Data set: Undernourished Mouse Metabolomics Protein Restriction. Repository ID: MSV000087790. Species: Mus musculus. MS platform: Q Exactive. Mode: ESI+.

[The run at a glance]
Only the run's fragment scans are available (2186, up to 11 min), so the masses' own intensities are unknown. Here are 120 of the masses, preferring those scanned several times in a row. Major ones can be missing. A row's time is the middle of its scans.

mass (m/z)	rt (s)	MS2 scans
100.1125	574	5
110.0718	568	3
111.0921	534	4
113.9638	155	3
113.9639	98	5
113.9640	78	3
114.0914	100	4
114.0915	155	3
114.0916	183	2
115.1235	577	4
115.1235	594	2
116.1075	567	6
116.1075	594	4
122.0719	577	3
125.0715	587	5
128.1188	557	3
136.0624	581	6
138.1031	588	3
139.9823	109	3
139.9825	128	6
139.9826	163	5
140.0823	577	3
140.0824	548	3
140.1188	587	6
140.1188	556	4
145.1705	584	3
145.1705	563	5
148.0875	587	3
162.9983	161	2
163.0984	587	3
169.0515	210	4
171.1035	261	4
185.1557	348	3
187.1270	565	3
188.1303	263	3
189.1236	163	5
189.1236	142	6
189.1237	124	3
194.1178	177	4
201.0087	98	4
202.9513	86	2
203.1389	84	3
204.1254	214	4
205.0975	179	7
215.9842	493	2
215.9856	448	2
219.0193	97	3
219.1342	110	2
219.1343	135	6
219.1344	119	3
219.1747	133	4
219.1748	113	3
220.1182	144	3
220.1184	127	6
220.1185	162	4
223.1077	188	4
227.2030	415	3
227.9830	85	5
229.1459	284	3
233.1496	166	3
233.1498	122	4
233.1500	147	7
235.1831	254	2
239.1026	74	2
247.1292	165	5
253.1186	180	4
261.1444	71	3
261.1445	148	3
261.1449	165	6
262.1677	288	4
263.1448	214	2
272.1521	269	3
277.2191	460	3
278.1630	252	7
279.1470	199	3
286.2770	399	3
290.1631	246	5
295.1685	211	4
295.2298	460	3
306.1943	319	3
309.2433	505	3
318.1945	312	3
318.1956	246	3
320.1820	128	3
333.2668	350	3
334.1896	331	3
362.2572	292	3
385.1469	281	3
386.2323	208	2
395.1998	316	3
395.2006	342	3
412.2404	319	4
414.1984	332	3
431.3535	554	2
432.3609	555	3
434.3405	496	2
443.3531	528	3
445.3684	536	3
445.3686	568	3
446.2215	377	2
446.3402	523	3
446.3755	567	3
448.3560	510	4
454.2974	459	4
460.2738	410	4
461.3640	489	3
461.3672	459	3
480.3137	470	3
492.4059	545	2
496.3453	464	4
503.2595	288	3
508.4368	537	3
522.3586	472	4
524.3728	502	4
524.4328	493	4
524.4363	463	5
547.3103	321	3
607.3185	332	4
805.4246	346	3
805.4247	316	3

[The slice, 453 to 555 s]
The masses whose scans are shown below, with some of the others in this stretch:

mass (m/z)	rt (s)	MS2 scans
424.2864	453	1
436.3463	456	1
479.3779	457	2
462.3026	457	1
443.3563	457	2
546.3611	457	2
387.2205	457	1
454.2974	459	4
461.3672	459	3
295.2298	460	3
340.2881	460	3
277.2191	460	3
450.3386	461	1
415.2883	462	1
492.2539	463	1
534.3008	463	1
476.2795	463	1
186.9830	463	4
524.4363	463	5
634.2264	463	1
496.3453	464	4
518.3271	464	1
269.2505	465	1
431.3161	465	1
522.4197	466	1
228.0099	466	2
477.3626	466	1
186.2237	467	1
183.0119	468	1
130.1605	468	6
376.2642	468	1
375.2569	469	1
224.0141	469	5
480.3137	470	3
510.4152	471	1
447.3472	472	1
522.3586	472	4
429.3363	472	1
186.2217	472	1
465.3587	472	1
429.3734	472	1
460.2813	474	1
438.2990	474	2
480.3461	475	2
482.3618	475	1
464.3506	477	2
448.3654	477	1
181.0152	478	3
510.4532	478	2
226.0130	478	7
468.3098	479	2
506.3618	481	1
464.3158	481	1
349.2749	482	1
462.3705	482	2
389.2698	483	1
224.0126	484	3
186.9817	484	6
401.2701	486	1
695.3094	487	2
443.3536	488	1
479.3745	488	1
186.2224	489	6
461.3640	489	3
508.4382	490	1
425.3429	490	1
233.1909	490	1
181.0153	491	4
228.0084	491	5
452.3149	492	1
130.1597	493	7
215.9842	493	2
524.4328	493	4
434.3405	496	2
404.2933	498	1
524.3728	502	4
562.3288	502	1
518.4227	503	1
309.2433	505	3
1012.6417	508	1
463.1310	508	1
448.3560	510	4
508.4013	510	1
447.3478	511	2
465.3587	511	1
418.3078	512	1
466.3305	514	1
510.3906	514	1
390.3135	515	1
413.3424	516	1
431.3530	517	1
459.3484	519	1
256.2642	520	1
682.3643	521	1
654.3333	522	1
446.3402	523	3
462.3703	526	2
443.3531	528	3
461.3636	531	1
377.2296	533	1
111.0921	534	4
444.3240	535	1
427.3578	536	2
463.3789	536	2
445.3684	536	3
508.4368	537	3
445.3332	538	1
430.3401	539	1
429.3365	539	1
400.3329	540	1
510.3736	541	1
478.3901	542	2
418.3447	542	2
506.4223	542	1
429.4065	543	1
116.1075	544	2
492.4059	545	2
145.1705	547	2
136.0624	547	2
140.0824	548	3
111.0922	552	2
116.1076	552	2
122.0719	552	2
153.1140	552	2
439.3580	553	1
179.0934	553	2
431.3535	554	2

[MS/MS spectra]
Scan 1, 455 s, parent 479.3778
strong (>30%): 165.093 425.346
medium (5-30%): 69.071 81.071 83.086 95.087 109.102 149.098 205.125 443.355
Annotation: Tentatively Cc1c(C)c2c(c(C)c1O)CCC(C)(CCCC(C)CCCC(C)(O)CCC(O)C(C)(C)O)O2 or a related isomer (C29H50O5, [M+H]+). Confidence 0.51. Class: Prenol lipids.
Structure candidates for C29H50O5 [M+H]+, most likely first:
0.12 Cc1c(C)c2c(c(C)c1O)CCC(C)(CCCC(C)CCCC(C)(O)CCC(O)C(C)(C)O)O2
0.06 CCC(O)C(O)CCC(C)(O)CCCC(C)CCCC1(C)CCc2c(C)c(O)c(C)c(C)c2O1
0.04 Cc1c(C)c2c(c(C)c1O)CCC(C)(CCCC(CO)CCCC(CO)CCCC(C)CO)O2
0.78 not listed
Peaks:
69.071: C5H9+
81.071: C6H9+
83.086: C6H11+
95.087: C7H11+
109.102: C8H13+
149.098: C10H13O+
165.093: C10H13O2+
205.125: C13H17O2+
425.346: C29H45O2+ loss of 3 H2O
443.355: C29H47O3+ loss of 2 H2O

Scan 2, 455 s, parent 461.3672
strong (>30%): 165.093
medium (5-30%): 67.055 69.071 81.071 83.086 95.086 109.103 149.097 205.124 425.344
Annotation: Appears at about the same time as scan 1, and together they fit one molecule, C29H50O5, as [M+H]+ there and [M+H-H2O]+ here. The ion is then C29H49O4+.
Structure candidates for C29H48O4 [M+H]+, most likely first:
0.26 13'-carboxy-alpha-tocopherol, Cc1c(C)c2c(c(C)c1O)CCC(C)(CCCC(C)CCCC(C)CCCC(C)C(=O)O)O2
0.74 not listed
Peaks:
67.055: C5H7+
69.071: C5H9+
81.071: C6H9+
83.086: C6H11+
95.086: C7H11+
109.103: C8H13+
149.097: C10H13O+
165.093: C10H13O2+
205.124: C13H17O2+
425.344: C29H45O2+ loss of 2 H2O

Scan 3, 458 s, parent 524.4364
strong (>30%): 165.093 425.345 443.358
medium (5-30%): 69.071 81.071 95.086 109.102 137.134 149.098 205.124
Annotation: Composition C31H58NO5+; not identified further. This scan alone may not settle the call. Confidence 0.90.
Peaks:
69.071: C5H9+
81.071: C6H9+
95.086: C7H11+
109.102: C8H13+
137.134: C10H17+
149.098: C10H13O+
165.093: C10H13O2+
205.124: C13H17O2+
425.345: C29H45O2+
443.358: C29H47O3+

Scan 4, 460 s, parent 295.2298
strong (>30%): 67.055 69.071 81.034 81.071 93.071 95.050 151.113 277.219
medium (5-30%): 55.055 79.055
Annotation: Composition C18H31O3+; not identified further. Confidence 0.98. Class: Fatty Acyls. This scan alone may not settle the call.
Peaks:
55.055: C4H7+
67.055: C5H7+
69.071: C5H9+
79.055: C6H7+
81.034: C5H5O+
81.071: C6H9+
93.071: C7H9+
95.050: C6H7O+
151.113: C10H15O+ loss of C8H16O2
277.219: C18H29O2+ loss of H2O

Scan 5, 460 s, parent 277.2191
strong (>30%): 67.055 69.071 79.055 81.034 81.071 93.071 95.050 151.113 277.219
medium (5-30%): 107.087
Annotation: Composition C18H29O2+; not identified further. This scan alone may not settle the call. Confidence 0.96.
Peaks:
67.055: C5H7+
69.071: C5H9+
79.055: C6H7+ loss of C12H22O2
81.034: C5H5O+ loss of C13H24O
81.071: C6H9+ loss of C12H20O2
93.071: C7H9+ loss of C11H20O2
95.050: C6H7O+ loss of C12H22O
107.087: C8H11+ loss of C10H18O2
151.113: C10H15O+ loss of C8H14O
277.219: C18H29O2+ (precursor)

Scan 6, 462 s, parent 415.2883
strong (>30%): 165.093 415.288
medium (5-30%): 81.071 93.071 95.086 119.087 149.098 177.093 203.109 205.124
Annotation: Tentatively 11'-Carboxy-alpha-tocotrienol, CC(=CCCC1(C)CCc2c(C)c(O)c(C)c(C)c2O1)CCC=C(C)CCC(=O)O or a related isomer (C26H38O4, [M+H]+). Confidence 0.51.
Structure candidates for C26H38O4 [M+H]+, most likely first:
0.41 11'-Carboxy-alpha-tocotrienol, CC(=CCCC1(C)CCc2c(C)c(O)c(C)c(C)c2O1)CCC=C(C)CCC(=O)O
0.59 not listed
Peaks:
81.071: C6H9+
93.071: C7H9+
95.086: C7H11+
119.087: C9H11+
149.098: C10H13O+
165.093: C10H13O2+
177.093: C11H13O2+
203.109: C13H15O2+
205.124: C13H17O2+
415.288: C26H39O4+ (precursor)

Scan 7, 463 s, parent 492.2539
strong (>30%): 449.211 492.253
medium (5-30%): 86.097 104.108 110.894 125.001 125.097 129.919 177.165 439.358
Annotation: Small ions: 104.108 C5H14NO+, 86.097 C5H12N+. Candidate ion formulas, none certain: C26H39NO6P+ 0.16.

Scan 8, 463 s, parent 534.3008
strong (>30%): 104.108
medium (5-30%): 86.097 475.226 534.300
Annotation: Probably LPC 16:0, C24H50NO7P, as [M+K]+. This scan alone may not settle the call. Confidence 0.75.
Peaks:
86.097: C5H12N+
104.108: C5H14NO+
475.226: C21H41KO7P+ loss of C3H9N
534.300: C24H50KNO7P+ (precursor)

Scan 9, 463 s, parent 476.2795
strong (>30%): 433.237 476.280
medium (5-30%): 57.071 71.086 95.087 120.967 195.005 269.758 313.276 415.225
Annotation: A weak lead: LPE 16:0, C21H44NO7P, [M+Na]+. Confidence 0.58.
Peaks:
57.071: C4H9+
71.086: C5H11+
95.087: C7H11+
120.967: C2H2O4P+
313.276: C19H37O3+ loss of C2H7NNaO4P
415.225: C19H37NaO6P+ loss of C2H7NO
433.237: C19H39NaO7P+ loss of C2H5N
476.280: C21H44NNaO7P+ (precursor)

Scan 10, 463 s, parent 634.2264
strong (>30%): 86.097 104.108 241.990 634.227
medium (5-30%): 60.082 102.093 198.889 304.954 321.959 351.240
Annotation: Small ions: 104.108 C5H14NO+, 86.097 C5H12N+, 60.082 C3H10N+. Candidate ion formulas, none certain: C32H37NNaO11+ 0.15.

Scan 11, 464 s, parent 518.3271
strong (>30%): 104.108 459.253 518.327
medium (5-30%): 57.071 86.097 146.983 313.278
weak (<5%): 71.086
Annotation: Appears at about the same time as scan 8, and together they fit one molecule, C24H50NO7P, as [M+K]+ there and [M+Na]+ here. A weak lead: LPC 16:0, C24H50NO7P, [M+Na]+. This scan alone may not settle the call. Confidence 0.59.
Peaks:
57.071: C4H9+
71.086: C5H11+
86.097: C5H12N+
104.108: C5H14NO+
459.253: C21H41NaO7P+ loss of C3H9N
518.327: C24H50NNaO7P+ (precursor)

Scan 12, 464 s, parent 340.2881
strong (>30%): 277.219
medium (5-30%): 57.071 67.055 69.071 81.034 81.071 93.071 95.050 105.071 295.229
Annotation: Likely formula C20H34O3 ([M+NH4]+, ion C20H38NO3+). Confidence 0.88.
Peaks:
57.071: C4H9+
67.055: C5H7+
69.071: C5H9+
81.034: C5H5O+
81.071: C6H9+
93.071: C7H9+
95.050: C6H7O+
105.071: C8H9+
277.219: C18H29O2+
295.229: C18H31O3+ loss of C2H7N

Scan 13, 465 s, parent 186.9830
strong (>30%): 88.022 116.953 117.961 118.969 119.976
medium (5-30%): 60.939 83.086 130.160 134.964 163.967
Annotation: Reads as inorganic or metal-containing ion. Confidence 0.80.

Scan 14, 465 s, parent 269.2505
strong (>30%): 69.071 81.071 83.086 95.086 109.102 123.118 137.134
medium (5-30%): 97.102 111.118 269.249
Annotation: Small ions: 137.134 C10H17+, 123.118 C9H15+, 111.118 C8H15+, 109.102 C8H13+, 97.102 C7H13+, 95.086 C7H11+, 83.086 C6H11+, 81.071 C6H9+, 69.071 C5H9+. Candidate ion formulas, none certain: C17H33O2+ 0.41.

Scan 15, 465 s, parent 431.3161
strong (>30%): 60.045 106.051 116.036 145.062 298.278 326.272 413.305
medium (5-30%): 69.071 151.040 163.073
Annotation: Likely formula C22H42N2O6 ([M+H]+, ion C22H43N2O6+). Confidence 0.84. Class: Carboxylic acids and derivatives. This scan alone may not settle the call.
Structure candidates for C22H42N2O6 [M+H]+, most likely first:
0.17 N-3-hydroxy-13-methyl-hexadecanoyl glycyl-serine, CC(C)CCCCCCCCCCCC(O)CC(=O)NCC(=O)NC(CO)C(=O)O
0.04 CCCCCCCCCCCCCCC(O)CC(=O)NCC(=O)NC(CO)C(=O)O (in silico)
0.79 not listed
Peaks:
60.045: C2H6NO+
69.071: C5H9+
106.051: C3H8NO3+
116.036: C4H6NO3+
145.062: C5H9N2O3+
151.040: C8H7O3+
163.073: C5H11N2O4+
298.278: C18H36NO2+ loss of C4H7NO4
326.272: C19H36NO3+ loss of C3H7NO3
413.305: C22H41N2O5+ loss of H2O

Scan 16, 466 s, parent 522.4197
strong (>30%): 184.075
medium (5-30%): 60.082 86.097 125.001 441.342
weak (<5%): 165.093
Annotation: Small ions: 86.097 C5H12N+, 60.082 C3H10N+.

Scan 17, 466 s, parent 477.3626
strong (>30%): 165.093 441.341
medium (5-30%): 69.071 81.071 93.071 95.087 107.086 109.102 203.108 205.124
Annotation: Likely formula C29H48O5 ([M+H]+, ion C29H49O5+). Confidence 0.86. Class: Prenol lipids.
Peaks:
69.071: C5H9+
81.071: C6H9+
93.071: C7H9+
95.087: C7H11+
107.086: C8H11+
109.102: C8H13+
165.093: C10H13O2+
203.108: C13H15O2+
205.124: C13H17O2+
441.341: C29H45O3+ loss of 2 H2O

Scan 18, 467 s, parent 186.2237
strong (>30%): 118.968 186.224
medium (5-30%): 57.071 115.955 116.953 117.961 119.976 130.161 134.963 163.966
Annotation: Composition C12H28N+; not identified further. This scan alone may not settle the call.

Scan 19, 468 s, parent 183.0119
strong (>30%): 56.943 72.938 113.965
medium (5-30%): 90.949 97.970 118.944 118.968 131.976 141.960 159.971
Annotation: Reads as inorganic or metal-containing ion. Confidence 0.80.

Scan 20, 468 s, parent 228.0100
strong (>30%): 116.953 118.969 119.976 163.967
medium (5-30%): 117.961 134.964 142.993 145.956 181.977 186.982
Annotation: Reads as inorganic or metal-containing ion. Confidence 0.80.

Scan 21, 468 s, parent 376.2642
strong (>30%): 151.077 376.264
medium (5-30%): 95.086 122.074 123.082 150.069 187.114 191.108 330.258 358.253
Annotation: Likely formula C21H33N3O3 ([M+H]+, ion C21H34N3O3+). Confidence 0.71.
Peaks:
95.086: C7H11+
123.082: C8H11O+
151.077: C9H11O2+
187.114: C13H15O+ loss of C8H19N3O2
191.108: C12H15O2+ loss of C9H19N3O
330.258: C20H32N3O+ loss of CH2O2
358.253: C21H32N3O2+ loss of H2O
376.264: C21H34N3O3+ (precursor)

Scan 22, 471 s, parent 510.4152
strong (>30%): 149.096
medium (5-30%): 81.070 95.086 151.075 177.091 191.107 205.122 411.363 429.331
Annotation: Candidate ion formulas, none certain: C30H56NO5+ 0.54. Under C30H56NO5+: assigned product ions: 411.363 C29H47O+, 205.122 C13H17O2+, 191.107 C12H15O2+, 177.091 C11H13O2+, 151.075 C9H11O2+, 149.096 C10H13O+, 95.086 C7H11+, 81.070 C6H9+.

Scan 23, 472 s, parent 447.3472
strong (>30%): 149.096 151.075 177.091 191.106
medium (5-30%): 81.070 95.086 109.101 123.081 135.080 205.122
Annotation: Tentatively 13'-Carboxy-gamma-tocopherol, Cc1c(O)cc2c(c1C)OC(C)(CCCC(C)CCCC(C)CCCC(C)C(=O)O)CC2 or a related isomer (C28H46O4, [M+H]+). Confidence 0.57. Class: Prenol lipids.
Peaks:
81.070: C6H9+
95.086: C7H11+
109.101: C8H13+
123.081: C8H11O+
135.080: C9H11O+
149.096: C10H13O+
151.075: C9H11O2+
177.091: C11H13O2+
191.106: C12H15O2+
205.122: C13H17O2+

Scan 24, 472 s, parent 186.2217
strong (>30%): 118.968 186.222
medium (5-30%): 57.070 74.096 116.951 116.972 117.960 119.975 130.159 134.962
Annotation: Composition C12H28N+; not identified further.

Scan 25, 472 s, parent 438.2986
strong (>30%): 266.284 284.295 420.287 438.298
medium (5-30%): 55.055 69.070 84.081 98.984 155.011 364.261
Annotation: Tentative: LPE O-16:1 (C21H44NO6P, [M+H]+). Double-bond position and branching are not determined.
Peaks:
84.081: C5H10N+
98.984: H4O4P+
155.011: C3H8O5P+
266.284: C18H36N+ loss of C3H9O6P
284.295: C18H38NO+ loss of C3H7O5P
364.261: C18H39NO4P+ loss of C3H6O2
420.287: C21H43NO5P+ loss of H2O
438.298: C21H45NO6P+ (precursor)

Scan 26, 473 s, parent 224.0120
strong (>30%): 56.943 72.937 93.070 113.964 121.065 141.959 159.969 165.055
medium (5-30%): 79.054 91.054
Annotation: Reads as inorganic or metal-containing ion. Confidence 0.80.

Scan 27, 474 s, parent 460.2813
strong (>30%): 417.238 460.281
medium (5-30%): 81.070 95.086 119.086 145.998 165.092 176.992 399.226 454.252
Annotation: Elutes with scan 25, and the two masses fit one molecule, C21H44NO6P, as [M+H]+ there and [M+Na]+ here. So this ion is probably C21H44NNaO6P+.
Peaks:
81.070: C6H9+
95.086: C7H11+
119.086: C9H11+
145.998: C2H6NNaO3P+
165.092: C10H13O2+
176.992: C3H7NaO5P+
399.226: C19H37NaO5P+ loss of C2H7NO
417.238: C19H39NaO6P+ loss of C2H5N
460.281: C21H44NNaO6P+ (precursor)

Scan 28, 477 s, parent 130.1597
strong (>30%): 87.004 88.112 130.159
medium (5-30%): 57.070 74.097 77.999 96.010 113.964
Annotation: Composition C8H20N+; not identified further. May be an in-source fragment.

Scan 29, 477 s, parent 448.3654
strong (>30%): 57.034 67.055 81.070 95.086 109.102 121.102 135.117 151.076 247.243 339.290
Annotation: Tentatively Diglyceryl monooleate, CCCCCCCCC=CCCCCCCCC(=O)OCC(O)COCC(O)CO or a related isomer (C24H46O6, [M+NH4]+). This scan alone may not settle the call. Confidence 0.51.
Structure candidates for C24H46O6 [M+NH4]+, most likely first:
0.23 Diglyceryl monooleate, CCCCCCCCC=CCCCCCCCC(=O)OCC(O)COCC(O)CO
0.07 [2-(2,3-dihydroxypropoxy)-3-hydroxypropyl] octadec-9-enoate, CCCCCCCCC=CCCCCCCCC(=O)OCC(CO)OCC(O)CO
0.05 CCCCCCCCC=CCCCCCCCC(=O)OC(CO)COCC(O)CO
0.65 not listed
Peaks:
57.034: C3H5O+
67.055: C5H7+
81.070: C6H9+
95.086: C7H11+
109.102: C8H13+
121.102: C9H13+
135.117: C10H15+
151.076: C9H11O2+
339.290: C21H39O3+

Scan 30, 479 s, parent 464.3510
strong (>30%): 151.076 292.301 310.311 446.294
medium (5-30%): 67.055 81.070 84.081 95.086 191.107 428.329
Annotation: Precursor loses 2 H2O to 428.329. Small ions: 84.081 C5H10N+. Candidate ion formulas, none certain: C31H46NO2+ 0.11.

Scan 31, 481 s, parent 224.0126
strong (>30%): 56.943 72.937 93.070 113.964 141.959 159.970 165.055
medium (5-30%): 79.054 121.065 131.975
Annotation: Reads as inorganic or metal-containing ion. Confidence 0.80.

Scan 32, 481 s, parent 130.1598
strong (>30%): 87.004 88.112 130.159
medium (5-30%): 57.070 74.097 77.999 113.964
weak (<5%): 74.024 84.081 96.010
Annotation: Composition C8H20N+; not identified further. May be an in-source fragment.

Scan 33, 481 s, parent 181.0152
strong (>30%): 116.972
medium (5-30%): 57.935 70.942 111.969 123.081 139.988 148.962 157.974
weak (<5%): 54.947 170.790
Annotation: Reads as inorganic or metal-containing ion. Confidence 0.80.

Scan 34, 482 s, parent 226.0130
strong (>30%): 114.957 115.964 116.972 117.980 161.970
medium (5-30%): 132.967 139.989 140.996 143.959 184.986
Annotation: Reads as inorganic or metal-containing ion. Confidence 0.80.

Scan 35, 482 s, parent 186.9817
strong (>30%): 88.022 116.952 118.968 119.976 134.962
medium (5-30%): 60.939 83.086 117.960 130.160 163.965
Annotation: Reads as inorganic or metal-containing ion. Confidence 0.80.

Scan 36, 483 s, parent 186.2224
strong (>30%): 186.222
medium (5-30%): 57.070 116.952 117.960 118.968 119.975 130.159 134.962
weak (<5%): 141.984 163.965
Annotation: Composition C12H28N+; not identified further.

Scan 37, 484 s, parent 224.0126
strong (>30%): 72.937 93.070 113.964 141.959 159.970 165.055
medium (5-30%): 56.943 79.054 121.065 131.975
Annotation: Reads as inorganic or metal-containing ion. Confidence 0.80.

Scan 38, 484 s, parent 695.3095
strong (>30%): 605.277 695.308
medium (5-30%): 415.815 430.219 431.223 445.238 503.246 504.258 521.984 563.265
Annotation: Likely formula C39H42N4O8 ([M+H]+, ion C39H43N4O8+). This scan alone may not settle the call. Confidence 0.71.
Structure candidates for C39H42N4O8 [M+H]+, most likely first:
0.20 C=Cc1c(C)c2cc3[nH]c(cc4nc(cc5nc(cc1[nH]2)C(C)=C5CCC(=O)OC1OC(CO)C(O)C1O)C(CCC(=O)O)=C4C)c(C)c3C=C
0.80 not listed
Peaks:
605.277: C36H37N4O5+ loss of C3H6O3
695.308: C39H43N4O8+ (precursor)

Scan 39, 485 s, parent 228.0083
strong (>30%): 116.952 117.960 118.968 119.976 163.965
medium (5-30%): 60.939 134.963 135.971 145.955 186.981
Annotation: Reads as inorganic or metal-containing ion. Confidence 0.80.

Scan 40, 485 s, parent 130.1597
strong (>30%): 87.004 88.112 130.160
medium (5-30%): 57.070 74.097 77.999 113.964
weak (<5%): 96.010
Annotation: Composition C8H20N+; not identified further. May be an in-source fragment.

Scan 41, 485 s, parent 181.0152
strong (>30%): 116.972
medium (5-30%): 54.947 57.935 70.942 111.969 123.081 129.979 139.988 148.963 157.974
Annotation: Reads as inorganic or metal-containing ion. Confidence 0.80.

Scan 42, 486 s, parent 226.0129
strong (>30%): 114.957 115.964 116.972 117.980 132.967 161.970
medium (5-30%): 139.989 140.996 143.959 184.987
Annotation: Reads as inorganic or metal-containing ion. Confidence 0.80.

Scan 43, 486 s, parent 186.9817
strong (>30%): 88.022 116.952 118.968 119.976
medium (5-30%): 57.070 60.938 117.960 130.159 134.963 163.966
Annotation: Reads as inorganic or metal-containing ion. Confidence 0.80.

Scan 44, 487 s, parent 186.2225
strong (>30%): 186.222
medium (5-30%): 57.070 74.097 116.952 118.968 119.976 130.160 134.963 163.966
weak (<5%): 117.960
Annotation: Composition C12H28N+; not identified further.

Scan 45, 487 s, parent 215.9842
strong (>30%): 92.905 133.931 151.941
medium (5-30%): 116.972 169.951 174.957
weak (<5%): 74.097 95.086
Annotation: Reads as inorganic or metal-containing ion. Confidence 0.80.

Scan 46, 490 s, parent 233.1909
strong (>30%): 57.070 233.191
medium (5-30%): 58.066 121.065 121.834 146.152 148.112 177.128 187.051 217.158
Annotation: Likely formula C16H24O ([M+H]+, ion C16H25O+). Confidence 0.84.
Structure candidates for C16H24O [M+H]+, most likely first:
0.10 1-(3,5-ditert-butylphenyl)ethanone, CC(=O)c1cc(C(C)(C)C)cc(C(C)(C)C)c1
0.08 2,6-ditert-butyl-4-ethenylphenol, C=Cc1cc(C(C)(C)C)c(O)c(C(C)(C)C)c1
0.82 not listed
Peaks:
57.070: C4H9+ loss of C12H16O
121.065: C8H9O+ loss of C8H16
177.128: C12H17O+ loss of C4H8
217.158: C15H21O+ loss of CH4
233.191: C16H25O+ (precursor)

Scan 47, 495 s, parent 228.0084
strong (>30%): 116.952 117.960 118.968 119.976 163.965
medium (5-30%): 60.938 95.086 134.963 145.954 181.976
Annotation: Reads as inorganic or metal-containing ion. Confidence 0.80.

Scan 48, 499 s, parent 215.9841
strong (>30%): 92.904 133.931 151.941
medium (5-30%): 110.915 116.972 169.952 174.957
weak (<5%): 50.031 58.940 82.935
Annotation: Reads as inorganic or metal-containing ion. Confidence 0.80.

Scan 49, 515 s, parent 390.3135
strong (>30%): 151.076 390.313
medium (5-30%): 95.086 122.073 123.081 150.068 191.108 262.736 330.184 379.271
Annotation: Candidate ion formulas, none certain: C23H40N3O2+ 0.33.

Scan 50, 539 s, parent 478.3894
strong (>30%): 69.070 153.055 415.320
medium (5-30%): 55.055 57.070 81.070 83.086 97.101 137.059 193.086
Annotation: Small ions: 97.101 C7H13+, 83.086 C6H11+, 69.070 C5H9+, 57.070 C4H9+, 55.055 C4H7+.

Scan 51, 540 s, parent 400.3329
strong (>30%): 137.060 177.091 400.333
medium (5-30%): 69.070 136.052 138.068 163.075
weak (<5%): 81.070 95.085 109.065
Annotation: Small ions: 69.070 C5H9+. Candidate ion formulas, none certain: C25H42N3O+ 0.27.

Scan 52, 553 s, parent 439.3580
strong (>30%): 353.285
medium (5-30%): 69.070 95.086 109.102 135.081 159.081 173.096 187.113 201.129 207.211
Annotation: Best ion formula, uncertain: C30H47O2+. Confidence 0.76.
Peaks:
69.070: C5H9+
95.086: C7H11+
109.102: C8H13+
135.081: C9H11O+
159.081: C11H11O+
173.096: C12H13O+
187.113: C13H15O+
201.129: C14H17O+
207.211: C15H27+
353.285: C25H37O+ loss of C5H10O

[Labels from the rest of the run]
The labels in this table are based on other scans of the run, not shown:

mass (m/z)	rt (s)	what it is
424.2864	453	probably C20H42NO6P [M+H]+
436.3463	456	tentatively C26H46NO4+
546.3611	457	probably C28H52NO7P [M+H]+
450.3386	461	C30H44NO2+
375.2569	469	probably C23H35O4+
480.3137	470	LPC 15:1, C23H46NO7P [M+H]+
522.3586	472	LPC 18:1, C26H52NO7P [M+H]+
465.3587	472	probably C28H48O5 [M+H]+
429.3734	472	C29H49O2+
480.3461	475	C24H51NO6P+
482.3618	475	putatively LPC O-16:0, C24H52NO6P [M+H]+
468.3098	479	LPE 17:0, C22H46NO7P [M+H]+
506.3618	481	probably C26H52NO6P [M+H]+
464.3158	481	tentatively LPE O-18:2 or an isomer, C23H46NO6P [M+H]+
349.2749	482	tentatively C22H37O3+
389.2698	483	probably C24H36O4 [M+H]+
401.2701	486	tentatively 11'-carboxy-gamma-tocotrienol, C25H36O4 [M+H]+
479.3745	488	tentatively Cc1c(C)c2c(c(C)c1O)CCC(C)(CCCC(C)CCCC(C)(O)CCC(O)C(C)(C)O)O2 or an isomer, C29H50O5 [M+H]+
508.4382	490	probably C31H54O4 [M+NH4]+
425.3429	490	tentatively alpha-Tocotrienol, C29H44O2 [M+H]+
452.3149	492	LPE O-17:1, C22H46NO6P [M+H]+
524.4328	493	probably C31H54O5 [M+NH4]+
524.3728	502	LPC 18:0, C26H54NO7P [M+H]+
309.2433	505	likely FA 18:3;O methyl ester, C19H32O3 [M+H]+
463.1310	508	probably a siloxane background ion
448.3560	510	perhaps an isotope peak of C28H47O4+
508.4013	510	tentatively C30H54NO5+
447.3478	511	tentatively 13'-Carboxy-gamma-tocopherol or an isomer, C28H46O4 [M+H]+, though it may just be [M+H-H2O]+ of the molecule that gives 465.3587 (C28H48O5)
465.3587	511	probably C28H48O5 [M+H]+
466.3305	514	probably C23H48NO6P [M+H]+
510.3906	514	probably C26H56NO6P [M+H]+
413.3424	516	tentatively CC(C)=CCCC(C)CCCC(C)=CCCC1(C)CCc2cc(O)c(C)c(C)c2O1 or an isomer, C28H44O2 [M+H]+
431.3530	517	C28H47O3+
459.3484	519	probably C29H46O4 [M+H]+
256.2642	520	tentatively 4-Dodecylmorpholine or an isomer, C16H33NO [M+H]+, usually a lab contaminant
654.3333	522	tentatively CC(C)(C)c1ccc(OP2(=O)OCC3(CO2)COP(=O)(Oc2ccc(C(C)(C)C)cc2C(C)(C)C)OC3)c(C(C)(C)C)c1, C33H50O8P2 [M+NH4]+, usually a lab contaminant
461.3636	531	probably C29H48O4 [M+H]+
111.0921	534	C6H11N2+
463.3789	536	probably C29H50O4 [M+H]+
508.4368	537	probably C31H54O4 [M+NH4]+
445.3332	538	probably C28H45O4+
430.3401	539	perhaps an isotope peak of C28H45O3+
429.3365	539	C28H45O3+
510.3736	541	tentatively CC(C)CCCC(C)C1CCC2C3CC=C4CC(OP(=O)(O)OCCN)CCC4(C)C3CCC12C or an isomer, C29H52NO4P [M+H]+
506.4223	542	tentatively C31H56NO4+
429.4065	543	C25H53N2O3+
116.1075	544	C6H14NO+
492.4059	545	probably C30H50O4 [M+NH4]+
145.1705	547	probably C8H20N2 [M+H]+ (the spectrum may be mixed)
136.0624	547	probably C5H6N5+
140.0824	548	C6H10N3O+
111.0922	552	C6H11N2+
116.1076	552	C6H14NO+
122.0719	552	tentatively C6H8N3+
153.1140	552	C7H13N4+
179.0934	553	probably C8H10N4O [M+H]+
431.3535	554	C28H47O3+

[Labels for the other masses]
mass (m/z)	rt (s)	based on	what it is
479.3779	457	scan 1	tentatively Cc1c(C)c2c(c(C)c1O)CCC(C)(CCCC(C)CCCC(C)(O)CCC(O)C(C)(C)O)O2 or an isomer, C29H50O5 [M+H]+
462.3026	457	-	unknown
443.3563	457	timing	probably [M+H-2H2O]+ of the molecule that gives 479.3779 (C29H50O5)
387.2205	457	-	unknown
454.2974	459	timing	probably [M+H]+ of the molecule that gives 476.2795 (tentatively LPE 16:0)
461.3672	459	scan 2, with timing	probably [M+H-H2O]+ of the molecule that gives 479.3779 (C29H50O5)
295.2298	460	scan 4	probably C18H31O3+
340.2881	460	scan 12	probably C20H34O3 [M+NH4]+
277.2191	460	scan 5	probably C18H29O2+
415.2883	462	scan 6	tentatively 11'-Carboxy-alpha-tocotrienol or an isomer, C26H38O4 [M+H]+
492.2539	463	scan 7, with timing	probably [M+K]+ of the molecule that gives 476.2795 (tentatively LPE 16:0)
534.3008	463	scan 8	likely LPC 16:0, C24H50NO7P [M+K]+
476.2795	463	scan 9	tentatively LPE 16:0, C21H44NO7P [M+Na]+
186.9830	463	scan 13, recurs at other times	probably an inorganic or metal-containing ion (perhaps background, or a peak's tail)
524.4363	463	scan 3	probably C31H58NO5+
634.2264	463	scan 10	unknown
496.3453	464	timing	probably [M+H]+ of the molecule that gives 534.3008 (likely LPC 16:0)
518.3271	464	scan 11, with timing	probably [M+Na]+ of the molecule that gives 534.3008 (likely LPC 16:0)
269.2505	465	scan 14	unknown
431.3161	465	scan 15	probably C22H42N2O6 [M+H]+
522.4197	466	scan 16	unknown
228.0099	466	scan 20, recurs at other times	probably an inorganic or metal-containing ion (perhaps background, or a peak's tail)
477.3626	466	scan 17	probably C29H48O5 [M+H]+
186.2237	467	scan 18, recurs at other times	probably C12H28N+ (perhaps background, or a peak's tail)
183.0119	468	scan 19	probably an inorganic or metal-containing ion
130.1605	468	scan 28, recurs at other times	probably C8H20N+ (perhaps background, or a peak's tail)
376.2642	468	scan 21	probably C21H33N3O3 [M+H]+
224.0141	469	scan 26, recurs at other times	probably an inorganic or metal-containing ion (perhaps background, or a peak's tail)
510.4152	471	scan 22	unknown
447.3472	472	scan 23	tentatively 13'-Carboxy-gamma-tocopherol or an isomer, C28H46O4 [M+H]+
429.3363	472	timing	probably [M+H-H2O]+ of the molecule that gives 447.3472 (tentatively 13'-Carboxy-gamma-tocopherol or an isomer)
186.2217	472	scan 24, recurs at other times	probably C12H28N+ (perhaps background, or a peak's tail)
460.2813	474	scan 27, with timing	probably [M+Na]+ of the molecule that gives 438.2990 (tentatively LPE O-16:1 or an isomer)
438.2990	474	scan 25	tentatively LPE O-16:1 or an isomer, C21H44NO6P [M+H]+
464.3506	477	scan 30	unknown
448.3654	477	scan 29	tentatively Diglyceryl monooleate or an isomer, C24H46O6 [M+NH4]+
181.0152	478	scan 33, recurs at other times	probably an inorganic or metal-containing ion (perhaps background, or a peak's tail)
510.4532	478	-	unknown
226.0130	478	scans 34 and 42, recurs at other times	probably an inorganic or metal-containing ion (perhaps background, or a peak's tail)
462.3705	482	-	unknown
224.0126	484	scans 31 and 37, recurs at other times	probably an inorganic or metal-containing ion (perhaps background, or a peak's tail)
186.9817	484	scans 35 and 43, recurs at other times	probably an inorganic or metal-containing ion (perhaps background, or a peak's tail)
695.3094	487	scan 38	probably C39H42N4O8 [M+H]+
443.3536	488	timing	probably [M+H-2H2O]+ of the molecule that gives 479.3745 (C29H50O5)
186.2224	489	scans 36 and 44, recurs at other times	probably C12H28N+ (perhaps background, or a peak's tail)
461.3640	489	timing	probably [M+H-H2O]+ of the molecule that gives 479.3745 (C29H50O5)
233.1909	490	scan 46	probably C16H24O [M+H]+
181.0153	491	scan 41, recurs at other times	probably an inorganic or metal-containing ion (perhaps background, or a peak's tail)
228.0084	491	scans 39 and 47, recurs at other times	probably an inorganic or metal-containing ion (perhaps background, or a peak's tail)
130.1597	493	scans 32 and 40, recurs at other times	probably C8H20N+ (perhaps background, or a peak's tail)
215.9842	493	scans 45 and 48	probably an inorganic or metal-containing ion
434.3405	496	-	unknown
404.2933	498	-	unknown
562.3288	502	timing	probably [M+K]+ of the molecule that gives 524.3728 (LPC 18:0)
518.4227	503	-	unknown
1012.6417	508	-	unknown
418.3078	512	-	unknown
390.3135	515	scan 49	unknown
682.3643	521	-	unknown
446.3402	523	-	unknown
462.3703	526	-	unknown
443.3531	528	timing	probably [M+H-H2O]+ of the molecule that gives 461.3636 (C29H48O4)
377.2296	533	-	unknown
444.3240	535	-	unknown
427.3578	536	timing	probably [M+H-2H2O]+ of the molecule that gives 463.3789 (C29H50O4)
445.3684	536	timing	probably [M+H-H2O]+ of the molecule that gives 463.3789 (C29H50O4)
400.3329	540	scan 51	unknown
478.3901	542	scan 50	unknown
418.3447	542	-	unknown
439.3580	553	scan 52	tentatively C30H47O2+

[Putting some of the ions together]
- At 457 s, 3 masses probably come from one molecule, tentatively Cc1c(C)c2c(c(C)c1O)CCC(C)(CCCC(C)CCCC(C)(O)CCC(O)C(C)(C)O)O2 or an isomer (C29H50O5): 479.3779 [M+H]+, 461.3672 [M+H-H2O]+ and 443.3563 [M+H-2H2O]+.
- At 463 s, 3 masses probably come from one molecule, likely LPC 16:0 (C24H50NO7P): 534.3008 [M+K]+, 496.3453 [M+H]+ and 518.3271 [M+Na]+.
- At 463 s, 3 masses probably come from one molecule, tentatively LPE 16:0 (C21H44NO7P): 476.2795 [M+Na]+, 454.2974 [M+H]+ and 492.2539 [M+K]+.
- At 472 s, 2 masses probably come from one molecule, tentatively 13'-Carboxy-gamma-tocopherol or an isomer (C28H46O4): 447.3472 [M+H]+ and 429.3363 [M+H-H2O]+.
- At 474 s, 2 masses probably come from one molecule, tentatively LPE O-16:1 or an isomer (C21H44NO6P): 438.2990 [M+H]+ and 460.2813 [M+Na]+.
- At 488 s, 3 masses probably come from one molecule, tentatively Cc1c(C)c2c(c(C)c1O)CCC(C)(CCCC(C)CCCC(C)(O)CCC(O)C(C)(C)O)O2 or an isomer (C29H50O5): 479.3745 [M+H]+, 461.3640 [M+H-H2O]+ and 443.3536 [M+H-2H2O]+.
- At 502 s, 2 masses probably come from one molecule, LPC 18:0 (C26H54NO7P): 524.3728 [M+H]+ and 562.3288 [M+K]+.
- At 531 s, 2 masses probably come from one molecule, C29H48O4: 461.3636 [M+H]+ and 443.3531 [M+H-H2O]+.
- At 536 s, 3 masses probably come from one molecule, C29H50O4: 463.3789 [M+H]+, 445.3684 [M+H-H2O]+ and 427.3578 [M+H-2H2O]+.